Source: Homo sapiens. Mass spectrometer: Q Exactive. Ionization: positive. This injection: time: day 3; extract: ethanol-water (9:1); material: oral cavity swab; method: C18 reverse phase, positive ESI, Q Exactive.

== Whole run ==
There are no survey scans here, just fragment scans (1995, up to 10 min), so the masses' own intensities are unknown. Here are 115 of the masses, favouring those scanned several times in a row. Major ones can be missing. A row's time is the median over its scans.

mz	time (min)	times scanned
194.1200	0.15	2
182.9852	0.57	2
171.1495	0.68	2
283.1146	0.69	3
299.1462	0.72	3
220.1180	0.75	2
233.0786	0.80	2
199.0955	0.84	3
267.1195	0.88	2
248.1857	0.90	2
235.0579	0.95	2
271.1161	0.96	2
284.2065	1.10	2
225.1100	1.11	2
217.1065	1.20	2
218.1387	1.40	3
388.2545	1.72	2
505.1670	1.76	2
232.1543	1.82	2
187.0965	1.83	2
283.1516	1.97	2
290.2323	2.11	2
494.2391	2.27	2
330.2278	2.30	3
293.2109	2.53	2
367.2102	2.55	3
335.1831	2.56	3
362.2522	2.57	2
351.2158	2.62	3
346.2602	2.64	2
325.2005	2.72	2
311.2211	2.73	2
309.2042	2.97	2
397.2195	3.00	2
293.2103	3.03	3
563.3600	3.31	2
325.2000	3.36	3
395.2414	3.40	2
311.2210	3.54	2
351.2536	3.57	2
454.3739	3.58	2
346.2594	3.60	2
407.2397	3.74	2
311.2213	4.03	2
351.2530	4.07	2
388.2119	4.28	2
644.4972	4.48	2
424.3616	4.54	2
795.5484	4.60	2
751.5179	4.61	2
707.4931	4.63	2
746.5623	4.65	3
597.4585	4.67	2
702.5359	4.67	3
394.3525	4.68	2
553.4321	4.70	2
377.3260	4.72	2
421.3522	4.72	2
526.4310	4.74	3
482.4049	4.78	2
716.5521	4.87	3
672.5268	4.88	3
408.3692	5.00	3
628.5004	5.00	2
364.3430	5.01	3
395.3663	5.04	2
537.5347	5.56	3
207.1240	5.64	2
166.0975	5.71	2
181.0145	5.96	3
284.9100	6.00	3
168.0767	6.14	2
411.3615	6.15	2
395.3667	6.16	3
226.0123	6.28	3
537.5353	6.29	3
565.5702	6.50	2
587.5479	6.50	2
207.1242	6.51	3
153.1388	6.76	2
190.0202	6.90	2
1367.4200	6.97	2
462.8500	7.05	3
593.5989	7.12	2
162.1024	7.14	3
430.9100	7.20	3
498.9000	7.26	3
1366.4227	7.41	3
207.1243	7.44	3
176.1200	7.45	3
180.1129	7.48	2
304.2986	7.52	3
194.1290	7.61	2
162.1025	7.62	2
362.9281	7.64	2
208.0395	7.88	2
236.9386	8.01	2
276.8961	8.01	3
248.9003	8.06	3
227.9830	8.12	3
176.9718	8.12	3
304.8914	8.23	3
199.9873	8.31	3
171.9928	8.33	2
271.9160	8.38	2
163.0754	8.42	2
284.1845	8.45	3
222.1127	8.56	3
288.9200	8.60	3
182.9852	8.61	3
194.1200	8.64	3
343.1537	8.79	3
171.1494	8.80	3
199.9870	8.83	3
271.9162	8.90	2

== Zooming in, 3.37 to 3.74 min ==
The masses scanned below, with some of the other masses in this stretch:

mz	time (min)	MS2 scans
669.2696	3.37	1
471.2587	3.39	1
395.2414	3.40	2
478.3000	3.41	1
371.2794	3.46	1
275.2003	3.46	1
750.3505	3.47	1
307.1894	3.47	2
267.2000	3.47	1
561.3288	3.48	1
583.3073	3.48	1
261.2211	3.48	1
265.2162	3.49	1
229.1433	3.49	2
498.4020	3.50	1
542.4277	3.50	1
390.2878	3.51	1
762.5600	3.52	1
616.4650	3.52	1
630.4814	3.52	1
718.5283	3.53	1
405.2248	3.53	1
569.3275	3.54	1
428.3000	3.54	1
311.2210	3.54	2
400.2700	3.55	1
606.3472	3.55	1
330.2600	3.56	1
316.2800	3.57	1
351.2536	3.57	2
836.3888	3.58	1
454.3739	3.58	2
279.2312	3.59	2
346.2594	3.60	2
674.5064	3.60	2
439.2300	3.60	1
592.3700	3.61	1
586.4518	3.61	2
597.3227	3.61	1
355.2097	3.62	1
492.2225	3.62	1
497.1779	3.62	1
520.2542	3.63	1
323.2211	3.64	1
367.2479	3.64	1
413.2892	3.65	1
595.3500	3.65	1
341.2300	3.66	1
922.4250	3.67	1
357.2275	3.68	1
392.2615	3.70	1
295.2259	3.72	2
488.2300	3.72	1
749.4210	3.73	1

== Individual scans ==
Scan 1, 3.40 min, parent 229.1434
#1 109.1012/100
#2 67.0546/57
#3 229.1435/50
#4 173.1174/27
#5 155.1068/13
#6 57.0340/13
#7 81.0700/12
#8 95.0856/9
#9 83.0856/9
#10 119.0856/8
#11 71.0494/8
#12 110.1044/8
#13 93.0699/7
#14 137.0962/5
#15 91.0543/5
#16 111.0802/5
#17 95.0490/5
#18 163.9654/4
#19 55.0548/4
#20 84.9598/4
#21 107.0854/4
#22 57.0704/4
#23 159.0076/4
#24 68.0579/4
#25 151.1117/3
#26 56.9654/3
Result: Likely formula C12H20O4 ([M+H]+, ion C12H21O4+). (p = 0.95).
Peak formulas, by exact mass:
  55.0548 = C4H7+
  57.0340 = C3H5O+
  67.0546 = C5H7+
  71.0494 = C4H7O+
  81.0700 = C6H9+
  83.0856 = C6H11+
  91.0543 = C7H7+
  93.0699 = C7H9+
  95.0490 = C6H7O+
  95.0856 = C7H11+
  109.1012 = C8H13+
  111.0802 = C7H11O+
  119.0856 = C9H11+
  137.0962 = C9H13O+ (loss of C3H8O3)
  155.1068 = C9H15O2+ (loss of C3H6O2)
  173.1174 = C9H17O3+ (loss of C3H4O)
  229.1435 = precursor

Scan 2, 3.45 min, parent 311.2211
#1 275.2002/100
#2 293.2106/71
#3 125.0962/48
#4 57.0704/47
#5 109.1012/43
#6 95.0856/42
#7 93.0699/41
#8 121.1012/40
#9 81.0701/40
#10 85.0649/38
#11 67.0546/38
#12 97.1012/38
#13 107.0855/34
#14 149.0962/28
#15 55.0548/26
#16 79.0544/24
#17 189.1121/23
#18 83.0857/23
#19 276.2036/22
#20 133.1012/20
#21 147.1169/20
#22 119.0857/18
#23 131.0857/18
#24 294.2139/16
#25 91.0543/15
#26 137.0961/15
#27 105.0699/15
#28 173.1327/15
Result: The ion is C18H31O4+. (p = 1.00).
Peak formulas, by exact mass:
  55.0548 = C4H7+
  57.0704 = C4H9+
  67.0546 = C5H7+
  79.0544 = C6H7+
  81.0701 = C6H9+
  83.0857 = C6H11+
  85.0649 = C5H9O+
  91.0543 = C7H7+
  93.0699 = C7H9+
  95.0856 = C7H11+
  97.1012 = C7H13+
  105.0699 = C8H9+
  107.0855 = C8H11+
  109.1012 = C8H13+
  119.0857 = C9H11+
  121.1012 = C9H13+
  125.0962 = C8H13O+
  131.0857 = C10H11+
  133.1012 = C10H13+
  137.0961 = C9H13O+
  147.1169 = C11H15+
  149.0962 = C10H13O+
  189.1121 = C9H17O4+
  275.2002 = C18H27O2+ (loss of 2 H2O)
  293.2106 = C18H29O3+ (loss of H2O)

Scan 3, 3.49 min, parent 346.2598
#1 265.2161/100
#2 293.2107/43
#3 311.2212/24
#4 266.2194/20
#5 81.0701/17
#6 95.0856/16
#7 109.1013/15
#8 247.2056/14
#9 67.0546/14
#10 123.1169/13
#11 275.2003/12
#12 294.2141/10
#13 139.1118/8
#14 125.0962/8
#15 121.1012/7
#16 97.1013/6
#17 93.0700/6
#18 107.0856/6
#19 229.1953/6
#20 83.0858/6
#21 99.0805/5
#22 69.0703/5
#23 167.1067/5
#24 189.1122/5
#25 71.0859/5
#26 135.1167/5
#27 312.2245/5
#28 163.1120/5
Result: Likely formula C18H32O5 ([M+NH4]+, ion C18H36NO5+). (p = 0.99).
Peak formulas, by exact mass:
  67.0546 = C5H7+
  69.0703 = C5H9+
  71.0859 = C5H11+
  81.0701 = C6H9+
  83.0858 = C6H11+
  93.0700 = C7H9+
  95.0856 = C7H11+
  97.1013 = C7H13+
  99.0805 = C6H11O+
  107.0856 = C8H11+
  109.1013 = C8H13+
  121.1012 = C9H13+
  123.1169 = C9H15+
  125.0962 = C8H13O+
  135.1167 = C10H15+
  139.1118 = C9H15O+
  163.1120 = C11H15O+
  167.1067 = C10H15O2+
  189.1122 = C9H17O4+
  229.1953 = C17H25+
  247.2056 = C17H27O+
  265.2161 = C17H29O2+
  275.2003 = C18H27O2+
  293.2107 = C18H29O3+ (loss of 2 H2O + NH3)
  311.2212 = C18H31O4+ (loss of H2O + NH3)

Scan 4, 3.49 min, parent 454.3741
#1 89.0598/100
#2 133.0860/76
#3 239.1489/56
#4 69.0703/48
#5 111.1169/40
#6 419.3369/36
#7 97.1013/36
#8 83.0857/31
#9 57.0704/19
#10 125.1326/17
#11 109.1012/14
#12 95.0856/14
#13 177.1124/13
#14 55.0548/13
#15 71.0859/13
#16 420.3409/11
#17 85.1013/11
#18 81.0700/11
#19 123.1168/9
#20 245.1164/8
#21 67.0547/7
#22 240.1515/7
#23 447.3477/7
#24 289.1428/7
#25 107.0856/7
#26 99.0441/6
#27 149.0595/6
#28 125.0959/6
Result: Likely formula C23H48O7 ([M+NH4]+, ion C23H52NO7+). (p = 0.84).
Peak formulas, by exact mass:
  55.0548 = C4H7+
  57.0704 = C4H9+
  67.0547 = C5H7+
  69.0703 = C5H9+
  71.0859 = C5H11+
  81.0700 = C6H9+
  83.0857 = C6H11+
  85.1013 = C6H13+
  89.0598 = C4H9O2+
  95.0856 = C7H11+
  97.1013 = C7H13+
  99.0441 = C5H7O2+
  107.0856 = C8H11+
  109.1012 = C8H13+
  111.1169 = C8H15+
  123.1168 = C9H15+
  125.0959 = C8H13O+
  125.1326 = C9H17+
  133.0860 = C6H13O3+
  149.0595 = C9H9O2+
  177.1124 = C8H17O4+
  239.1489 = C10H23O6+
  419.3369 = C23H47O6+ (loss of H2O + NH3)

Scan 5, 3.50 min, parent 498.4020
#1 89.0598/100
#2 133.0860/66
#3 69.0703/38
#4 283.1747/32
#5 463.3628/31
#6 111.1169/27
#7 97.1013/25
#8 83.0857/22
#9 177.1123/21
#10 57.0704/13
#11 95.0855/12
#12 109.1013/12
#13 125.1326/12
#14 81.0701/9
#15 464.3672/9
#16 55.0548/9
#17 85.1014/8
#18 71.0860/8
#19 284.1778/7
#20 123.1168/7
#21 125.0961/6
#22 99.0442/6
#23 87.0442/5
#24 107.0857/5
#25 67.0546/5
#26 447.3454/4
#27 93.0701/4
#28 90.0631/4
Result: Likely formula C25H52O8 ([M+NH4]+, ion C25H56NO8+). (p = 0.88).
Ranked candidates for C25H52O8 [M+NH4]+:
  CCCCCCCCCCCC(O)COCCOCCOCCOCCOCCOCCO (in silico), p=0.10
  CCCCCCCCCCCOCCOCCOCCOCCOCCOCCOCCO, p=0.04
  none of these, p=0.86
Peak formulas, by exact mass:
  55.0548 = C4H7+
  57.0704 = C4H9+
  67.0546 = C5H7+
  69.0703 = C5H9+
  71.0860 = C5H11+
  81.0701 = C6H9+
  83.0857 = C6H11+
  85.1014 = C6H13+
  87.0442 = C4H7O2+
  89.0598 = C4H9O2+
  93.0701 = C7H9+
  95.0855 = C7H11+
  97.1013 = C7H13+
  99.0442 = C5H7O2+
  107.0857 = C8H11+
  109.1013 = C8H13+
  111.1169 = C8H15+
  123.1168 = C9H15+
  125.0961 = C8H13O+
  125.1326 = C9H17+
  133.0860 = C6H13O3+
  177.1123 = C8H17O4+
  283.1747 = C12H27O7+
  463.3628 = C25H51O7+ (loss of H2O + NH3)

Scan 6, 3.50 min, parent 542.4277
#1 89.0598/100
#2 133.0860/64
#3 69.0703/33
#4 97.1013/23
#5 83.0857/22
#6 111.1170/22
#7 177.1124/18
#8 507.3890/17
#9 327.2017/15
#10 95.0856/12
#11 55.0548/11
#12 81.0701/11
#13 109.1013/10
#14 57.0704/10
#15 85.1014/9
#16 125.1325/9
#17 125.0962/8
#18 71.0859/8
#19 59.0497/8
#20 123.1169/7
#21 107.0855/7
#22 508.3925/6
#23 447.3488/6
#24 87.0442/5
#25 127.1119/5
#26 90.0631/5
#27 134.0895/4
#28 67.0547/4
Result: Likely formula C27H56O9 ([M+NH4]+, ion C27H60NO9+). (p = 0.96).
Ranked candidates for C27H56O9 [M+NH4]+:
  CCCCCCCCCCCC(O)COCCOCCOCCOCCOCCOCCOCCO (in silico), p=0.09
  CCCCCCCCCCCCOCOCCOCCOCCOCCOCCOCCOCCO, p=0.05
  none of these, p=0.86
Peak formulas, by exact mass:
  55.0548 = C4H7+
  57.0704 = C4H9+
  59.0497 = C3H7O+
  67.0547 = C5H7+
  69.0703 = C5H9+
  71.0859 = C5H11+
  81.0701 = C6H9+
  83.0857 = C6H11+
  85.1014 = C6H13+
  87.0442 = C4H7O2+
  89.0598 = C4H9O2+
  95.0856 = C7H11+
  97.1013 = C7H13+
  107.0855 = C8H11+
  109.1013 = C8H13+
  111.1170 = C8H15+
  123.1169 = C9H15+
  125.0962 = C8H13O+
  125.1325 = C9H17+
  127.1119 = C8H15O+
  133.0860 = C6H13O3+
  177.1124 = C8H17O4+
  327.2017 = C14H31O8+
  507.3890 = C27H55O8+ (loss of H2O + NH3)

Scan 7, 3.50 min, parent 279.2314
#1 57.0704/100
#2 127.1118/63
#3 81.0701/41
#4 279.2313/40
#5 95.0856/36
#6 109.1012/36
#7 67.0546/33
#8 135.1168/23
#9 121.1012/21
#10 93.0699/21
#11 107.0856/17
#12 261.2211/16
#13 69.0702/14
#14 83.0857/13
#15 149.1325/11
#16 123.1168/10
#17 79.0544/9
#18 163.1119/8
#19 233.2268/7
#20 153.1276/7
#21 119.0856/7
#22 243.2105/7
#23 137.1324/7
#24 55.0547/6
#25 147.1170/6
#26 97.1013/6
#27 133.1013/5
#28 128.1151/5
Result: The ion is C18H31O2+. (p = 1.00).
Peak formulas, by exact mass:
  55.0547 = C4H7+
  57.0704 = C4H9+
  67.0546 = C5H7+
  69.0702 = C5H9+
  79.0544 = C6H7+
  81.0701 = C6H9+
  83.0857 = C6H11+
  93.0699 = C7H9+
  95.0856 = C7H11+
  97.1013 = C7H13+
  107.0856 = C8H11+
  109.1012 = C8H13+
  119.0856 = C9H11+
  121.1012 = C9H13+
  123.1168 = C9H15+
  127.1118 = C8H15O+
  133.1013 = C10H13+
  135.1168 = C10H15+
  137.1324 = C10H17+
  147.1170 = C11H15+
  149.1325 = C11H17+
  153.1276 = C10H17O+
  163.1119 = C11H15O+
  233.2268 = C17H29+ (loss of CH2O2)
  243.2105 = C18H27+ (loss of 2 H2O)
  261.2211 = C18H29O+ (loss of H2O)
  279.2313 = precursor

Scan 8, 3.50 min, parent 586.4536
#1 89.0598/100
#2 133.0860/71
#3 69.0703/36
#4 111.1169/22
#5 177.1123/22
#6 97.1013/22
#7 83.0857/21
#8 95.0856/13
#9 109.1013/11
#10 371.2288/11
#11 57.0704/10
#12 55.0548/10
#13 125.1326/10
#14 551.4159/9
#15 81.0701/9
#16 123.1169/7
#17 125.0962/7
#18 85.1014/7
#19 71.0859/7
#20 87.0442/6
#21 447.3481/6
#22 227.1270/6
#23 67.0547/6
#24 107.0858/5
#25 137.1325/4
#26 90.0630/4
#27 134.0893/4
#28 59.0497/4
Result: Likely formula C29H60O10 ([M+NH4]+, ion C29H64NO10+). (p = 0.97).
Ranked candidates for C29H60O10 [M+NH4]+:
  CCCCCCCCCCCC(O)COCCOCCOCCOCCOCCOCCOCCOCCO (in silico), p=0.11
  CCCCCCCCCCCOCCOCCOCCOCCOCCOCCOCCOCCOCCO, p=0.05
  none of these, p=0.84
Peak formulas, by exact mass:
  55.0548 = C4H7+
  57.0704 = C4H9+
  67.0547 = C5H7+
  69.0703 = C5H9+
  71.0859 = C5H11+
  81.0701 = C6H9+
  83.0857 = C6H11+
  85.1014 = C6H13+
  87.0442 = C4H7O2+
  89.0598 = C4H9O2+
  95.0856 = C7H11+
  97.1013 = C7H13+
  107.0858 = C8H11+
  109.1013 = C8H13+
  111.1169 = C8H15+
  123.1169 = C9H15+
  125.0962 = C8H13O+
  125.1326 = C9H17+
  133.0860 = C6H13O3+
  137.1325 = C10H17+
  177.1123 = C8H17O4+
  227.1270 = C12H19O4+
  371.2288 = C16H35O9+
  551.4159 = C29H59O9+ (loss of H2O + NH3)

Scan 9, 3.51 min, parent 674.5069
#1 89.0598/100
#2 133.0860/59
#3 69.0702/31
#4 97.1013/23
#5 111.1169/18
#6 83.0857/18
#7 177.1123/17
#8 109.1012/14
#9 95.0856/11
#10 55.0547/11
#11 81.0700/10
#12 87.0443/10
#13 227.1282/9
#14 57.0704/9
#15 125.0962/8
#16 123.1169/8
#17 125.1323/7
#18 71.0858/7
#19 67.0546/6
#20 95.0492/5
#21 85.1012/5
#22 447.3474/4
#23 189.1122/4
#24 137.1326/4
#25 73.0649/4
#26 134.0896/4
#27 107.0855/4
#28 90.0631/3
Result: [M+NH4]+ of C33H68O12; a weak lead is CCCCCCCCCCCOCCOCCOCCOCCOCCOCCOCCOCCOCCOCCOCCO or something close to it. (p = 0.52).
Peak formulas, by exact mass:
  55.0547 = C4H7+
  57.0704 = C4H9+
  67.0546 = C5H7+
  69.0702 = C5H9+
  71.0858 = C5H11+
  81.0700 = C6H9+
  83.0857 = C6H11+
  85.1012 = C6H13+
  87.0443 = C4H7O2+
  89.0598 = C4H9O2+
  95.0492 = C6H7O+
  95.0856 = C7H11+
  97.1013 = C7H13+
  109.1012 = C8H13+
  111.1169 = C8H15+
  123.1169 = C9H15+
  125.0962 = C8H13O+
  125.1323 = C9H17+
  133.0860 = C6H13O3+
  177.1123 = C8H17O4+
  189.1122 = C9H17O4+
  227.1282 = C12H19O4+

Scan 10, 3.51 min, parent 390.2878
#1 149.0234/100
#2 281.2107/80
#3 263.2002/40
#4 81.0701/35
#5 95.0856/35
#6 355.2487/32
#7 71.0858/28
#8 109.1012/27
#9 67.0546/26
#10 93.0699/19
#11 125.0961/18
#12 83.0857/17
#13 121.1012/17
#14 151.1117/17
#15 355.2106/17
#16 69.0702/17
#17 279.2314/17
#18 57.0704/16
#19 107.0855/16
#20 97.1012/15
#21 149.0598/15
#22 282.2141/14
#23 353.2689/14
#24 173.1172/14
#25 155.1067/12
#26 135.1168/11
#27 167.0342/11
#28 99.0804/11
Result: Low-mass fragments fit 135.1168 C10H15+, 121.1012 C9H13+, 109.1012 C8H13+, 107.0855 C8H11+, 97.1012 C7H13+, 95.0856 C7H11+, 93.0699 C7H9+, 83.0857 C6H11+, 81.0701 C6H9+, 71.0858 C5H11+, 69.0702 C5H9+, 67.0546 C5H7+, 57.0704 C4H9+.

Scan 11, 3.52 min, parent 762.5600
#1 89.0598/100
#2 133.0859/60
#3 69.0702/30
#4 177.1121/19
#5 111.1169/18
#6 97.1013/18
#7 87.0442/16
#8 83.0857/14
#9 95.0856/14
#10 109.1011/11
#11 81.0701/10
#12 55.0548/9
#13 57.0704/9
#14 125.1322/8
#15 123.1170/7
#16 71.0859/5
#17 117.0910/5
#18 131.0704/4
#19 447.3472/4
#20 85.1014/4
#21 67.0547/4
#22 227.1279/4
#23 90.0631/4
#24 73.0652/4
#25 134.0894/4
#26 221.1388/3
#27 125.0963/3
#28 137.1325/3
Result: Ion formula probably C37H80NO14+. (p = 0.67).
Peak formulas, by exact mass:
  55.0548 = C4H7+
  57.0704 = C4H9+
  67.0547 = C5H7+
  69.0702 = C5H9+
  71.0859 = C5H11+
  81.0701 = C6H9+
  83.0857 = C6H11+
  85.1014 = C6H13+
  87.0442 = C4H7O2+
  89.0598 = C4H9O2+
  95.0856 = C7H11+
  97.1013 = C7H13+
  109.1011 = C8H13+
  111.1169 = C8H15+
  117.0910 = C6H13O2+
  123.1170 = C9H15+
  125.1322 = C9H17+
  131.0704 = C6H11O3+
  133.0859 = C6H13O3+
  177.1121 = C8H17O4+
  227.1279 = C12H19O4+

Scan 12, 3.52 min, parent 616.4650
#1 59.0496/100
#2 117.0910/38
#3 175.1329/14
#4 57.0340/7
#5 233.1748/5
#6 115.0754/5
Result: Likely PPG (10), CC(O)COC(C)COC(C)COC(C)COC(C)COC(C)COC(C)COC(C)COC(C)COC(C)CO (C30H62O11, [M+NH4]+). (p = 0.81).
Ranked candidates for C30H62O11 [M+NH4]+:
  PPG (10), CC(O)COC(C)COC(C)COC(C)COC(C)COC(C)COC(C)COC(C)COC(C)COC(C)CO, p=0.81
  CC(O)COC(C)COC(C)COC(C)COC(C)COCC(C)OCC(C)OCC(C)OCC(C)OCC(C)O, p=0.06
  none of these, p=0.13
Peak formulas, by exact mass:
  57.0340 = C3H5O+
  59.0496 = C3H7O+
  115.0754 = C6H11O2+
  117.0910 = C6H13O2+
  175.1329 = C9H19O3+
  233.1748 = C12H25O4+

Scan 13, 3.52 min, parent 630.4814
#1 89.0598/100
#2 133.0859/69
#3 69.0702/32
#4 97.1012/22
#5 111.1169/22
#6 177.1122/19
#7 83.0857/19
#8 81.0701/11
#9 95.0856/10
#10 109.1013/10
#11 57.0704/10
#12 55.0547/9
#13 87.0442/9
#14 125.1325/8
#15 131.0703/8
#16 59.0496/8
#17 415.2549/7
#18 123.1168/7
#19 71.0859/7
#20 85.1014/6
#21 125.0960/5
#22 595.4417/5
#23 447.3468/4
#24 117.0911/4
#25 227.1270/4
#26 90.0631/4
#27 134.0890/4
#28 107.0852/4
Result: Likely formula C31H64O11 ([M+NH4]+, ion C31H68NO11+). (p = 0.96).
Ranked candidates for C31H64O11 [M+NH4]+:
  CCCCCCCCCCCC(O)COCCOCCOCCOCCOCCOCCOCCOCCOCCO (in silico), p=0.07
  CCCCCCCCCCCOCCOCCOCCOCCOCCOCCOCCOCCOCCOCCO, p=0.03
  none of these, p=0.90
Peak formulas, by exact mass:
  55.0547 = C4H7+
  57.0704 = C4H9+
  59.0496 = C3H7O+
  69.0702 = C5H9+
  71.0859 = C5H11+
  81.0701 = C6H9+
  83.0857 = C6H11+
  85.1014 = C6H13+
  87.0442 = C4H7O2+
  89.0598 = C4H9O2+
  95.0856 = C7H11+
  97.1012 = C7H13+
  109.1013 = C8H13+
  111.1169 = C8H15+
  117.0911 = C6H13O2+
  123.1168 = C9H15+
  125.0960 = C8H13O+
  125.1325 = C9H17+
  131.0703 = C6H11O3+
  133.0859 = C6H13O3+
  177.1122 = C8H17O4+
  227.1270 = C12H19O4+
  415.2549 = C18H39O10+
  595.4417 = C31H63O10+ (loss of H2O + NH3)

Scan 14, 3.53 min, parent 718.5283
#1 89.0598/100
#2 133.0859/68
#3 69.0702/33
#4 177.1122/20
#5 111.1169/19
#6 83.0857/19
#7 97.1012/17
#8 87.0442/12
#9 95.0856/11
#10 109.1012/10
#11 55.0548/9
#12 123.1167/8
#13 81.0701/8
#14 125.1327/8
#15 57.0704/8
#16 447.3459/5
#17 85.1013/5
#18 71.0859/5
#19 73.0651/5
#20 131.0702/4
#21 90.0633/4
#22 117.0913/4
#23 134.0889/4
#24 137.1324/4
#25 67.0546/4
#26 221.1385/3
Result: [M+NH4]+ of C35H72O13; a weak lead is CCCCCCCCCCCOCCOCCOCCOCCOCCOCCOCCOCCOCCOCCOCCOCCO or something close to it. (p = 0.52).
Ranked candidates for C35H72O13 [M+NH4]+:
  CCCCCCCCCCCOCCOCCOCCOCCOCCOCCOCCOCCOCCOCCOCCOCCO, p=0.24
  none of these, p=0.76
Peak formulas, by exact mass:
  55.0548 = C4H7+
  57.0704 = C4H9+
  69.0702 = C5H9+
  71.0859 = C5H11+
  73.0651 = C4H9O+
  81.0701 = C6H9+
  83.0857 = C6H11+
  85.1013 = C6H13+
  87.0442 = C4H7O2+
  89.0598 = C4H9O2+
  95.0856 = C7H11+
  97.1012 = C7H13+
  109.1012 = C8H13+
  111.1169 = C8H15+
  123.1167 = C9H15+
  125.1327 = C9H17+
  131.0702 = C6H11O3+
  133.0859 = C6H13O3+
  177.1122 = C8H17O4+

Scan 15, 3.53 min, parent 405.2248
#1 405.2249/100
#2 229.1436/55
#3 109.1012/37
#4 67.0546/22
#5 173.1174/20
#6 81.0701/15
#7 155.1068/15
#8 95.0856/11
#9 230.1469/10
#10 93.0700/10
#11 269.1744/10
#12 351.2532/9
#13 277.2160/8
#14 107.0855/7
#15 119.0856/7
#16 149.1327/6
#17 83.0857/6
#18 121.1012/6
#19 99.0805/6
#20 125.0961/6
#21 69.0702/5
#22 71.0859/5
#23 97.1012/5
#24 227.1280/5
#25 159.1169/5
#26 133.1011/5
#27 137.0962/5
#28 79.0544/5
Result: Likely formula C21H34O6 ([M+Na]+, ion C21H34NaO6+). This ion alone may not settle the call. (p = 0.71).
Peak formulas, by exact mass:
  67.0546 = C5H7+
  69.0702 = C5H9+
  71.0859 = C5H11+
  79.0544 = C6H7+
  81.0701 = C6H9+
  83.0857 = C6H11+
  93.0700 = C7H9+
  95.0856 = C7H11+
  97.1012 = C7H13+
  99.0805 = C6H11O+
  107.0855 = C8H11+
  109.1012 = C8H13+
  119.0856 = C9H11+
  121.1012 = C9H13+
  125.0961 = C8H13O+
  133.1011 = C10H13+
  137.0962 = C9H13O+
  149.1327 = C11H17+
  155.1068 = C9H15O2+
  159.1169 = C12H15+
  173.1174 = C9H17O3+
  227.1280 = C12H19O4+
  229.1436 = C12H21O4+
  405.2249 = precursor

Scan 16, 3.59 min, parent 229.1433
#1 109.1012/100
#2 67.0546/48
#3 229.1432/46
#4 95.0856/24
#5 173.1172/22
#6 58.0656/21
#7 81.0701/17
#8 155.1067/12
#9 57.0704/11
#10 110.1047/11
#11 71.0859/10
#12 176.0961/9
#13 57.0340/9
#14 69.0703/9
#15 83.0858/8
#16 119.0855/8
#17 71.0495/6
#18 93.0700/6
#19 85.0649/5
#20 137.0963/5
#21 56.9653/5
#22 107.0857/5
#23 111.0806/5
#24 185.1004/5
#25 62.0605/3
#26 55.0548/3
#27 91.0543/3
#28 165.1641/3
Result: Likely formula C12H20O4 ([M+H]+, ion C12H21O4+). (p = 0.93).
Peak formulas, by exact mass:
  57.0340 = C3H5O+
  57.0704 = C4H9+
  67.0546 = C5H7+
  69.0703 = C5H9+
  71.0495 = C4H7O+
  71.0859 = C5H11+
  81.0701 = C6H9+
  83.0858 = C6H11+
  85.0649 = C5H9O+
  93.0700 = C7H9+
  95.0856 = C7H11+
  107.0857 = C8H11+
  109.1012 = C8H13+
  111.0806 = C7H11O+
  119.0855 = C9H11+
  137.0963 = C9H13O+ (loss of C3H8O3)
  155.1067 = C9H15O2+ (loss of C3H6O2)
  173.1172 = C9H17O3+ (loss of C3H4O)
  229.1432 = precursor

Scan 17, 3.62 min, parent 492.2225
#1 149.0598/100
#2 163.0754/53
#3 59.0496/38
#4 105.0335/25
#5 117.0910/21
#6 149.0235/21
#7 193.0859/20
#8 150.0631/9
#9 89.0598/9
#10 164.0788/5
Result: Likely formula C25H30O9 ([M+NH4]+, ion C25H34NO9+). (p = 0.99).
Peak formulas, by exact mass:
  59.0496 = C3H7O+
  89.0598 = C4H9O2+
  105.0335 = C7H5O+
  117.0910 = C6H13O2+
  149.0235 = C8H5O3+
  149.0598 = C9H9O2+
  163.0754 = C10H11O2+
  193.0859 = C11H13O3+

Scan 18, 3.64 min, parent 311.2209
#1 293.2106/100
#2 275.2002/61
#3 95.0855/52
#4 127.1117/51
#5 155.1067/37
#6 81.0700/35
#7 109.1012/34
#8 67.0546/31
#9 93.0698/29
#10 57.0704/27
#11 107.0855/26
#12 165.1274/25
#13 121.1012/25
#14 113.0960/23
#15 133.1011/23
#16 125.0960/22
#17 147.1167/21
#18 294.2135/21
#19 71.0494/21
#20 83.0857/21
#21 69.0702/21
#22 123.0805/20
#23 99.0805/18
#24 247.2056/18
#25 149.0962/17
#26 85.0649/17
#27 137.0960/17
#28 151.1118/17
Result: Appears at about the same time as scan 3, and the two masses fit one molecule, C18H32O5, as [M+NH4]+ there and [M+H-H2O]+ here. The ion is then C18H31O4+.
Peak formulas, by exact mass:
  57.0704 = C4H9+
  67.0546 = C5H7+
  69.0702 = C5H9+
  71.0494 = C4H7O+
  81.0700 = C6H9+
  83.0857 = C6H11+
  85.0649 = C5H9O+
  93.0698 = C7H9+
  95.0855 = C7H11+
  99.0805 = C6H11O+
  107.0855 = C8H11+
  109.1012 = C8H13+
  113.0960 = C7H13O+
  121.1012 = C9H13+
  123.0805 = C8H11O+
  125.0960 = C8H13O+
  127.1117 = C8H15O+
  133.1011 = C10H13+
  137.0960 = C9H13O+
  147.1167 = C11H15+
  149.0962 = C10H13O+
  151.1118 = C10H15O+
  155.1067 = C9H15O2+
  165.1274 = C11H17O+
  247.2056 = C17H27O+ (loss of CH2O2 + H2O)
  275.2002 = C18H27O2+ (loss of 2 H2O)
  293.2106 = C18H29O3+ (loss of H2O)

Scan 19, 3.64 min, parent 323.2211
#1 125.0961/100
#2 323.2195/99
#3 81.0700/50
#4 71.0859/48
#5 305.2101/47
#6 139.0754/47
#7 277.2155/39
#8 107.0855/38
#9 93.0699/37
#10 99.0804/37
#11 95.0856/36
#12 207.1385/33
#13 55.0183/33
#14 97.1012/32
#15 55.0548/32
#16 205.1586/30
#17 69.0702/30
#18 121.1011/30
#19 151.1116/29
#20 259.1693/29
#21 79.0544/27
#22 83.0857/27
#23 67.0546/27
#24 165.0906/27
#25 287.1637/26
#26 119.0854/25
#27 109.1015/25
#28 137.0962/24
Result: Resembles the [M+H-H2O]+ spectrum of FA 18:3;O2 (m/z 293.2111); the precursor differs by +CH2O. 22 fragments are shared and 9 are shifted. That gives C19H31O4+. The formula is firmer than the structure.
Peak formulas, by exact mass:
  55.0183 = C3H3O+
  55.0548 = C4H7+
  67.0546 = C5H7+
  69.0702 = C5H9+
  79.0544 = C6H7+
  81.0700 = C6H9+
  83.0857 = C6H11+
  93.0699 = C7H9+
  95.0856 = C7H11+
  97.1012 = C7H13+
  99.0804 = C6H11O+
  107.0855 = C8H11+
  109.1015 = C8H13+
  119.0854 = C9H11+
  121.1011 = C9H13+
  125.0961 = C8H13O+
  137.0962 = C9H13O+
  139.0754 = C8H11O2+
  151.1116 = C10H15O+
  165.0906 = C10H13O2+
  207.1385 = C13H19O2+
  305.2101 = C19H29O3+ (loss of H2O)
  323.2195 = precursor

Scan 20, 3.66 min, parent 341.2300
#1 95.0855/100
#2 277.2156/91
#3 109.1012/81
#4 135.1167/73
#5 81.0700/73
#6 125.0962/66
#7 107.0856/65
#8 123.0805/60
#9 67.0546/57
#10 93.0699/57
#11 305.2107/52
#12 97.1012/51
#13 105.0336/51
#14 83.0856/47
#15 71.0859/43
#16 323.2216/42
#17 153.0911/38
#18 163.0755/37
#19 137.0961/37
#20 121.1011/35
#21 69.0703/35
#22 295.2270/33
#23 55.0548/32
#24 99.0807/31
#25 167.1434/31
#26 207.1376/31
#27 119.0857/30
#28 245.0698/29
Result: The ion is C19H33O5+. (p = 0.98).
Peak formulas, by exact mass:
  55.0548 = C4H7+
  67.0546 = C5H7+
  69.0703 = C5H9+
  71.0859 = C5H11+
  81.0700 = C6H9+
  83.0856 = C6H11+
  93.0699 = C7H9+
  95.0855 = C7H11+
  97.1012 = C7H13+
  99.0807 = C6H11O+
  105.0336 = C7H5O+
  107.0856 = C8H11+
  109.1012 = C8H13+
  119.0857 = C9H11+
  121.1011 = C9H13+
  123.0805 = C8H11O+
  125.0962 = C8H13O+
  135.1167 = C10H15+
  137.0961 = C9H13O+
  153.0911 = C9H13O2+
  163.0755 = C10H11O2+
  167.1434 = C11H19O+
  207.1376 = C13H19O2+
  277.2156 = C18H29O2+ (loss of CH2O2 + H2O)
  295.2270 = C18H31O3+ (loss of CH2O2)
  305.2107 = C19H29O3+ (loss of 2 H2O)
  323.2216 = C19H31O4+ (loss of H2O)

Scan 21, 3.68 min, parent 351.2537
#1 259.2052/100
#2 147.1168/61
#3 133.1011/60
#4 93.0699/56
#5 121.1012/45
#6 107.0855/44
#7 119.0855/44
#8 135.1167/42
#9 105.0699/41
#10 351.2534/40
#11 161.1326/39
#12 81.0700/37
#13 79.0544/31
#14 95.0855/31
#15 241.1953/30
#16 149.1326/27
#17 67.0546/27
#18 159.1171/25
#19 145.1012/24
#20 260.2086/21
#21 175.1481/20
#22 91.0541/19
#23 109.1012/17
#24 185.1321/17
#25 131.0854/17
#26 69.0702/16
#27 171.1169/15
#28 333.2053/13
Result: Likely formula C21H34O4 ([M+H]+, ion C21H35O4+). (p = 0.93).
Peak formulas, by exact mass:
  67.0546 = C5H7+
  69.0702 = C5H9+
  79.0544 = C6H7+
  81.0700 = C6H9+
  91.0541 = C7H7+
  93.0699 = C7H9+
  95.0855 = C7H11+
  105.0699 = C8H9+
  107.0855 = C8H11+
  109.1012 = C8H13+
  119.0855 = C9H11+
  121.1012 = C9H13+
  131.0854 = C10H11+
  133.1011 = C10H13+
  135.1167 = C10H15+
  145.1012 = C11H13+
  147.1168 = C11H15+
  149.1326 = C11H17+
  159.1171 = C12H15+
  161.1326 = C12H17+
  171.1169 = C13H15+
  175.1481 = C13H19+
  185.1321 = C14H17+
  241.1953 = C18H25+
  259.2052 = C18H27O+ (loss of C3H8O3)
  351.2534 = precursor

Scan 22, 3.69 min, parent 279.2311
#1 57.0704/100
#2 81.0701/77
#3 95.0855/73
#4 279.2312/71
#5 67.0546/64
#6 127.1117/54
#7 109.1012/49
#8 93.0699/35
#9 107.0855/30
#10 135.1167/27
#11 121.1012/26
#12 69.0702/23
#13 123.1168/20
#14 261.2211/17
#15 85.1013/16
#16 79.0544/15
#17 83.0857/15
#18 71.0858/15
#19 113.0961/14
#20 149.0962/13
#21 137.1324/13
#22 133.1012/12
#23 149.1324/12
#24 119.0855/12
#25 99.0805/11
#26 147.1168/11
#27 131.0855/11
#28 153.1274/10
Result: The ion is C18H31O2+. (p = 1.00).
Peak formulas, by exact mass:
  57.0704 = C4H9+
  67.0546 = C5H7+
  69.0702 = C5H9+
  71.0858 = C5H11+
  79.0544 = C6H7+
  81.0701 = C6H9+
  83.0857 = C6H11+
  85.1013 = C6H13+
  93.0699 = C7H9+
  95.0855 = C7H11+
  99.0805 = C6H11O+
  107.0855 = C8H11+
  109.1012 = C8H13+
  113.0961 = C7H13O+
  119.0855 = C9H11+
  121.1012 = C9H13+
  123.1168 = C9H15+
  127.1117 = C8H15O+
  131.0855 = C10H11+
  133.1012 = C10H13+
  135.1167 = C10H15+
  137.1324 = C10H17+
  147.1168 = C11H15+
  149.0962 = C10H13O+
  149.1324 = C11H17+
  153.1274 = C10H17O+
  261.2211 = C18H29O+ (loss of H2O)
  279.2312 = precursor

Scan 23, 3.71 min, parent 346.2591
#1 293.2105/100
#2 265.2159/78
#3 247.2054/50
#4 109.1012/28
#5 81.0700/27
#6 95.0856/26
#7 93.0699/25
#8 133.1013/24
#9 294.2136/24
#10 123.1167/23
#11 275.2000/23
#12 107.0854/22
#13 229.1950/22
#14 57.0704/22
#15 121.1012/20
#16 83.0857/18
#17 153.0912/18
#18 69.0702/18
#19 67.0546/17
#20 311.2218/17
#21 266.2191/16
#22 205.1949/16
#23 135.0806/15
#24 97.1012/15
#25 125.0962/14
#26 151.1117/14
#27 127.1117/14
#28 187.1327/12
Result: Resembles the [M+NH4]+ spectrum of bempedoic acid (CC(C)(CCCCCC(O)CCCCCC(C)(C)C(=O)O)C(=O)O, m/z 362.2901); the precursor differs by -CH4. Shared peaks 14, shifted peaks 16. Formula C18H32O5, [M+NH4]+. The scaffold is a hypothesis.
Peak formulas, by exact mass:
  57.0704 = C4H9+
  67.0546 = C5H7+
  69.0702 = C5H9+
  81.0700 = C6H9+
  83.0857 = C6H11+
  93.0699 = C7H9+
  95.0856 = C7H11+
  97.1012 = C7H13+
  107.0854 = C8H11+
  109.1012 = C8H13+
  121.1012 = C9H13+
  123.1167 = C9H15+
  125.0962 = C8H13O+
  133.1013 = C10H13+
  151.1117 = C10H15O+
  229.1950 = C17H25+
  247.2054 = C17H27O+
  265.2159 = C17H29O2+
  275.2000 = C18H27O2+
  293.2105 = C18H29O3+ (loss of 2 H2O + NH3)
  311.2218 = C18H31O4+ (loss of H2O + NH3)

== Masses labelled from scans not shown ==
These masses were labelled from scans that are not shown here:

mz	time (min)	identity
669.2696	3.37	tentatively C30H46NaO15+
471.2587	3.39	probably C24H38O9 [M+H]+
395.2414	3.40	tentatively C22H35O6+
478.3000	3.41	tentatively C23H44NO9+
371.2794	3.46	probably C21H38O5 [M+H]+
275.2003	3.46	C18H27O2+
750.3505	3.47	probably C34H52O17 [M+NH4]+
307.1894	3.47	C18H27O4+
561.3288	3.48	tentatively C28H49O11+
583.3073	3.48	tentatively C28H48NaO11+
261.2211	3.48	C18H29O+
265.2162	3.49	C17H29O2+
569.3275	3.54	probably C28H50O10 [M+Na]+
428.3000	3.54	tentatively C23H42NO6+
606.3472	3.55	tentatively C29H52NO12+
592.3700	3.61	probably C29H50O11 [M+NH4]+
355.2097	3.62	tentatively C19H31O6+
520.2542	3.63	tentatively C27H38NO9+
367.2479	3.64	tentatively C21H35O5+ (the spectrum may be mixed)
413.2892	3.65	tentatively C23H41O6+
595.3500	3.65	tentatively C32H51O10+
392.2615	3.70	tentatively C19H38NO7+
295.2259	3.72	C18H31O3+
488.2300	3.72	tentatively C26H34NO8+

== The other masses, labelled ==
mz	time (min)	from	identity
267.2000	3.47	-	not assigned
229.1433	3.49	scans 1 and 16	probably C12H20O4 [M+H]+
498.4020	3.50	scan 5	probably C25H52O8 [M+NH4]+, in a PEG-type series, so probably a contaminant
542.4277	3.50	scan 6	probably C27H56O9 [M+NH4]+, in a PEG-type series, so probably a contaminant
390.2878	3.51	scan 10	not assigned
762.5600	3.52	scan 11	tentatively C37H80NO14+, in a PEG-type series, so probably a contaminant
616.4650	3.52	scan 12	likely PPG (10), C30H62O11 [M+NH4]+, usually a lab contaminant
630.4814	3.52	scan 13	probably C31H64O11 [M+NH4]+, in a PEG-type series, so probably a contaminant
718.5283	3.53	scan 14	tentatively CCCCCCCCCCCOCCOCCOCCOCCOCCOCCOCCOCCOCCOCCOCCOCCO or an isomer, C35H72O13 [M+NH4]+, usually a lab contaminant
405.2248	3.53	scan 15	probably C21H34O6 [M+Na]+
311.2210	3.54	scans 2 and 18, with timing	probably [M+H-H2O]+ of the molecule that gives 346.2594 (C18H32O5)
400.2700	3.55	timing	probably [M+NH4]+ of the molecule that gives 405.2248 (C21H34O6)
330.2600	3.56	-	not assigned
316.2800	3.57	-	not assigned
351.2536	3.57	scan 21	probably C21H34O4 [M+H]+
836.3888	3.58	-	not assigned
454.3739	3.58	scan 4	probably C23H48O7 [M+NH4]+, in a PEG-type series, so probably a contaminant
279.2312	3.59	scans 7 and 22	C18H31O2+
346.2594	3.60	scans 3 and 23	probably C18H32O5 [M+NH4]+
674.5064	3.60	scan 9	tentatively CCCCCCCCCCCOCCOCCOCCOCCOCCOCCOCCOCCOCCOCCOCCO or an isomer, C33H68O12 [M+NH4]+, usually a lab contaminant
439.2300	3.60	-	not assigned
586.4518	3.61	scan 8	probably C29H60O10 [M+NH4]+, in a PEG-type series, so probably a contaminant
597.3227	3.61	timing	probably [M+Na]+ of the molecule that gives 592.3700 (C29H50O11)
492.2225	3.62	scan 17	probably C25H30O9 [M+NH4]+
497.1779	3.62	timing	probably [M+Na]+ of the molecule that gives 492.2225 (C25H30O9)
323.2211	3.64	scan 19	C19H31O4+
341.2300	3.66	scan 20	C19H33O5+
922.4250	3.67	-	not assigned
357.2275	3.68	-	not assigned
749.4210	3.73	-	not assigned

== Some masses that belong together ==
- At 3.53 min, 2 masses probably come from one molecule, C21H34O6: 405.2248 [M+Na]+ and 400.2700 [M+NH4]+.
- At 3.60 min, 2 masses probably come from one molecule, C18H32O5: 346.2594 [M+NH4]+ and 311.2210 [M+H-H2O]+.
- At 3.61 min, 2 masses probably come from one molecule, C29H50O11: 592.3700 [M+NH4]+ and 597.3227 [M+Na]+.
- At 3.62 min, 2 masses probably come from one molecule, C25H30O9: 492.2225 [M+NH4]+ and 497.1779 [M+Na]+.